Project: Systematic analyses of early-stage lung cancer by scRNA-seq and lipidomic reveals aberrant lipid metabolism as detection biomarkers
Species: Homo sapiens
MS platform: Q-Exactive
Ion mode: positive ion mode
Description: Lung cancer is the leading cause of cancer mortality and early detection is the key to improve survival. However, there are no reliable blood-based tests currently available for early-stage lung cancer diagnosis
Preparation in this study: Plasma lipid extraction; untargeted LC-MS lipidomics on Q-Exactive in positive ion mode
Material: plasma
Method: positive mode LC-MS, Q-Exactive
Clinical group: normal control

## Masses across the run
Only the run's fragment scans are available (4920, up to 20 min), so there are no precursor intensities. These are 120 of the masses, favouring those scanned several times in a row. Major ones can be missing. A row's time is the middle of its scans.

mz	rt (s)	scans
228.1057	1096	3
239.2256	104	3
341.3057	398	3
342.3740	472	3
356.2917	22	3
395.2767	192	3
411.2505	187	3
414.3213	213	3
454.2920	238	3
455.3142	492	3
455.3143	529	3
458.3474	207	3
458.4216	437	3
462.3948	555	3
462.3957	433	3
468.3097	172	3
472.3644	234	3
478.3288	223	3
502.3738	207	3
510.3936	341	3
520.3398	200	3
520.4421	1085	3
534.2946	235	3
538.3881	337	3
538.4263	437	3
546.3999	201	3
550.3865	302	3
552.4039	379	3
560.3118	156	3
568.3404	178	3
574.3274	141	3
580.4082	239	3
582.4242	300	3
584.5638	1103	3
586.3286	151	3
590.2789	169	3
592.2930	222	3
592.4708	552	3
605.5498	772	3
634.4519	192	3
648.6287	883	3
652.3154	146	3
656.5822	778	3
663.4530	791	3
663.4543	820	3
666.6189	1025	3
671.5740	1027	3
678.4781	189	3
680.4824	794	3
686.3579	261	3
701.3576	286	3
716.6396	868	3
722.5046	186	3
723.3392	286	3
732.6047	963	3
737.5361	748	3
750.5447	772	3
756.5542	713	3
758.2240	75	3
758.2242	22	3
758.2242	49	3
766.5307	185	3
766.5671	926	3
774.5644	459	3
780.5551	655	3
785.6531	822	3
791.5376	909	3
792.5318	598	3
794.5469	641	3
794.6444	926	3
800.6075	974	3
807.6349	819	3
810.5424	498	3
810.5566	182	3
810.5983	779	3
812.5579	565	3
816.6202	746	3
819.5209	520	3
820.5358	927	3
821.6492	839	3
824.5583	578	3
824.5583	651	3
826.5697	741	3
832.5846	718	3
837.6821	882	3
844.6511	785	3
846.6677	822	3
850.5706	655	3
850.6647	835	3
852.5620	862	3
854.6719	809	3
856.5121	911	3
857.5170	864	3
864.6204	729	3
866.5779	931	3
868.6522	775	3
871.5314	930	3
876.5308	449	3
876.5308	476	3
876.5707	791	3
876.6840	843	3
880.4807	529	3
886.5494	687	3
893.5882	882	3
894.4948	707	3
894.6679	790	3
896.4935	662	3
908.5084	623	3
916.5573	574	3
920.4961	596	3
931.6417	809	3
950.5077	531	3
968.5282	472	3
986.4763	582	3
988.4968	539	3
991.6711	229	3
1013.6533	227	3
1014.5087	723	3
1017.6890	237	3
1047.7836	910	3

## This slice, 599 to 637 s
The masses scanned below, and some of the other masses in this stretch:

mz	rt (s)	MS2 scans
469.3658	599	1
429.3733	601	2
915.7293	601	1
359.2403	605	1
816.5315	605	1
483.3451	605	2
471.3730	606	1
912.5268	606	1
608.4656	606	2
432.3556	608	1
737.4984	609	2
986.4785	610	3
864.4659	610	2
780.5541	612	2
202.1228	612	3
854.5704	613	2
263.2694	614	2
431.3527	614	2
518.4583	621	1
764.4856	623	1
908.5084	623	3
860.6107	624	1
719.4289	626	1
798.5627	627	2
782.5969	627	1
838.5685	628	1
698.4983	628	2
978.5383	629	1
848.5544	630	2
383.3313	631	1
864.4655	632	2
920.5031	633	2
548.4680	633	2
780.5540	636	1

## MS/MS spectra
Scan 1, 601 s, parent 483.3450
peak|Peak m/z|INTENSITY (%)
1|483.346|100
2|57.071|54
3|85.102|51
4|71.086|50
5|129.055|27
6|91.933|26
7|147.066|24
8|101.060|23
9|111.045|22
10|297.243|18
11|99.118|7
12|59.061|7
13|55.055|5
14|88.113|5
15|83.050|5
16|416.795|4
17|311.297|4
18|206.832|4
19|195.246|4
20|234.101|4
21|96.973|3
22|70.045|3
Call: [M+Na]+ of C29H48O4; a weak lead is 2-O-(8-methylnonyl) 1-O-undecyl benzene-1,2-dicarboxylate, CCCCCCCCCCCOC(=O)c1ccccc1C(=O)OCCCCCCCC(C)C or something close to it. Another ion of the same compound would help confirm this. Estimated probability 0.51.

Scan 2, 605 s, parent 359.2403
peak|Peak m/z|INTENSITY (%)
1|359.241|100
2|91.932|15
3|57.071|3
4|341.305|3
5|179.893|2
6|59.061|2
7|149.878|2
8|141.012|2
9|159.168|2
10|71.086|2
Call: Ion formula C17H36NaO6+; adduct and structure open. Another ion of the same compound would help confirm this.

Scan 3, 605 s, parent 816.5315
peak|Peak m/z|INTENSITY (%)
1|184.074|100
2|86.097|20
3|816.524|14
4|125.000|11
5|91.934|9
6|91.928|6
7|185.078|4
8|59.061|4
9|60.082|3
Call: Ion formula probably C41H80NNaO11P+. Another ion of the same compound would help confirm this. Estimated probability 0.67.

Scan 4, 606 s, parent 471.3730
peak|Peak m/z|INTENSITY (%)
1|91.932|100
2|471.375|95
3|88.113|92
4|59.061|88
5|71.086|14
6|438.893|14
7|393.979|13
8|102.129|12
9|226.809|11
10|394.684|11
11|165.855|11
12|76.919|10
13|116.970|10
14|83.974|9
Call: Ion formula probably C27H51O6+. Another ion of the same compound would help confirm this.

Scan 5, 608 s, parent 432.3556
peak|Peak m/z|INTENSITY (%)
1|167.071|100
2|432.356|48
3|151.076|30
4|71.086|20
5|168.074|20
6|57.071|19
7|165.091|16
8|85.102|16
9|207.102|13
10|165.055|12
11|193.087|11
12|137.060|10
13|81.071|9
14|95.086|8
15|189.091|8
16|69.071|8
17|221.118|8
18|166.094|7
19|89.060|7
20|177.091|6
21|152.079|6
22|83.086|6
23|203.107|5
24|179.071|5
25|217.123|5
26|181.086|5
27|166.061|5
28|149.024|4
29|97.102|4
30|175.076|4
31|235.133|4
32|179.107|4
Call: Ion formula probably C28H47O3+. What was isolated is the M+1 isotope of that ion. Estimated probability 0.71.

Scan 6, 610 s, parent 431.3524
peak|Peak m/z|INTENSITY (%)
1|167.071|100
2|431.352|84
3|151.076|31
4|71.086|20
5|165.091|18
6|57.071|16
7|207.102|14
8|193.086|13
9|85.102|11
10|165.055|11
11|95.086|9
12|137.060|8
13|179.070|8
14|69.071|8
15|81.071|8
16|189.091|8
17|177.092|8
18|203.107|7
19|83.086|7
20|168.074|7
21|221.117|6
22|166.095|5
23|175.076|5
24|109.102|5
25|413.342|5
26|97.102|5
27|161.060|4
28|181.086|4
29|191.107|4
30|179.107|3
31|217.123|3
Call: Likely formula C28H46O3 ([M+H]+, ion C28H47O3+). Estimated probability 0.76. Class: Prenol lipids.
Chance of each structure for C28H46O3 [M+H]+:
- 25% CC(=CCC1=C(O)C(C)=C(C)C(=O)C1=O)CCCC(C)CCCC(C)CCCC(C)C
- 19% CC1=C(C)C2=C(CCC(C)(CCCC(C)CCCC(C)CCCC(C)C)O2)C(=O)C1=O
- 3% 2-hexadecyl-2,7,8-trimethyl-3,4-dihydrochromene-5,6-dione, CCCCCCCCCCCCCCCCC1(C)CCC2=C(O1)C(C)=C(C)C(=O)C2=O
- 53% something else

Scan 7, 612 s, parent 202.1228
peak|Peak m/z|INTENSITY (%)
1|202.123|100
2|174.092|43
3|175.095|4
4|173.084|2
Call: Neutral losses: C2H4 to 174.092. [M+H]+ of C13H15NO; best candidate, uncertain: 6-ethoxy-2,4-dimethylquinoline, CCOc1ccc2nc(C)cc(C)c2c1. Estimated probability 0.66.
Chance of each structure for C13H15NO [M+H]+:
- 66% 6-ethoxy-2,4-dimethylquinoline, CCOc1ccc2nc(C)cc(C)c2c1
- 34% something else

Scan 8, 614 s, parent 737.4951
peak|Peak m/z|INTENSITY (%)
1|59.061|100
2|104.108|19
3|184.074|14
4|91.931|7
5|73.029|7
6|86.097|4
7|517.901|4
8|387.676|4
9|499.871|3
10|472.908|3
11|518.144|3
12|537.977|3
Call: A weak lead: SM 34:3;O2, C39H75N2O6P, [M+K]+. Another ion of the same compound would help confirm this. Estimated probability 0.52.

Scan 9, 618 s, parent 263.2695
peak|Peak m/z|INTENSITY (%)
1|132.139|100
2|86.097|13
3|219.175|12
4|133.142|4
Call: Ion formula probably C14H35N2O2+. Estimated probability 0.78.

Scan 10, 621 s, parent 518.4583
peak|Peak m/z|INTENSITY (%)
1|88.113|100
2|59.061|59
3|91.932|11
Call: Small ions: 88.113 C5H14N+, 59.061 C2H7N2+.

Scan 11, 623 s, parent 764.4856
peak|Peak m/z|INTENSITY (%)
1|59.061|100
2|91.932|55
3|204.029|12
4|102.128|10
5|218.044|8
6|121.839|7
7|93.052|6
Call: Small ions: 102.128 C6H16N+, 59.061 C2H7N2+.

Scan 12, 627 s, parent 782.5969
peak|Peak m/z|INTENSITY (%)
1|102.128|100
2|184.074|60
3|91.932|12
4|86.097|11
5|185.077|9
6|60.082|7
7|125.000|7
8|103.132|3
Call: Small ions: 102.128 C6H16N+, 86.097 C5H12N+, 60.082 C3H10N+.

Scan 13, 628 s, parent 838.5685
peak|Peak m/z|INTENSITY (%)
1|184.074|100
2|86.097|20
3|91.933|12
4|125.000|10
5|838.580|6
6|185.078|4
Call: Ion formula probably C46H81NO10P+. This scan alone may not settle the call. Estimated probability 0.64.

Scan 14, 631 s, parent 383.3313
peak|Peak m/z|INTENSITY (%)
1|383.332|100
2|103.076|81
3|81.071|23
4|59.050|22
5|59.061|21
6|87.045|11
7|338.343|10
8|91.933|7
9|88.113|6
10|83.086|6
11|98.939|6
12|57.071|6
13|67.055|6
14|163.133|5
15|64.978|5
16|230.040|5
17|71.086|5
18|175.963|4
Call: Small ions: 88.113 C5H14N+, 87.045 C4H7O2+, 81.071 C6H9+, 59.061 C2H7N2+, 59.050 C3H7O+.

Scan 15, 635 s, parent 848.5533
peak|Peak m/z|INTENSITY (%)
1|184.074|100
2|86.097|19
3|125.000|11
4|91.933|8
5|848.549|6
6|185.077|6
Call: A weak lead: PC 38:4, C46H84NO8P, [M+K]+. Another ion of the same compound would help confirm this. Estimated probability 0.67.

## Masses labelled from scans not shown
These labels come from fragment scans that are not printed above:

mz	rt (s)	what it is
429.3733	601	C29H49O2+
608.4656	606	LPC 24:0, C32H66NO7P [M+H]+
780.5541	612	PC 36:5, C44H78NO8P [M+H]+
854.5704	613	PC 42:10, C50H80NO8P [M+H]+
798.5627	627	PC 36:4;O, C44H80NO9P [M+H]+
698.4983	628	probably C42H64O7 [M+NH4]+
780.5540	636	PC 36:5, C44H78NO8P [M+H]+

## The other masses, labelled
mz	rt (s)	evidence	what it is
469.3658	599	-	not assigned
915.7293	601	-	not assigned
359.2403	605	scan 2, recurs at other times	probably C17H36NaO6+ (perhaps background, or a peak's tail)
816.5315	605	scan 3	tentatively C41H80NNaO11P+
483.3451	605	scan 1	tentatively 2-O-(8-methylnonyl) 1-O-undecyl benzene-1,2-dicarboxylate or an isomer, C29H48O4 [M+Na]+, usually a lab contaminant
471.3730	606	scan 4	tentatively C27H51O6+
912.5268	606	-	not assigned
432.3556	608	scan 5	perhaps an isotope peak of C28H47O3+
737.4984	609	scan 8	tentatively SM 34:3;O2, C39H75N2O6P [M+K]+
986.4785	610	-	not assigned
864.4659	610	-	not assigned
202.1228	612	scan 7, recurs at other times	tentatively 6-ethoxy-2,4-dimethylquinoline, C13H15NO [M+H]+ (perhaps background, or a peak's tail)
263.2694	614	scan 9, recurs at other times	tentatively C14H35N2O2+ (perhaps background, or a peak's tail)
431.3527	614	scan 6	probably C28H46O3 [M+H]+
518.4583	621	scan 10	not assigned
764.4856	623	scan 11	not assigned
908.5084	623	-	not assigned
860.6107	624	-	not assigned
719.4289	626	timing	probably [M+K]+ of the molecule that gives 698.4983 (C42H64O7)
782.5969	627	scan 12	not assigned
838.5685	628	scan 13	tentatively C46H81NO10P+
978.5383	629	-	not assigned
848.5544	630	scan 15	tentatively PC 38:4, C46H84NO8P [M+K]+
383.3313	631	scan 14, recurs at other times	not assigned (perhaps background, or a peak's tail)
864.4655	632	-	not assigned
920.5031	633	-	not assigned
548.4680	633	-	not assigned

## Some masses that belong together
- At 628 s, 2 masses probably come from one molecule, C42H64O7: 698.4983 [M+NH4]+ and 719.4289 [M+K]+.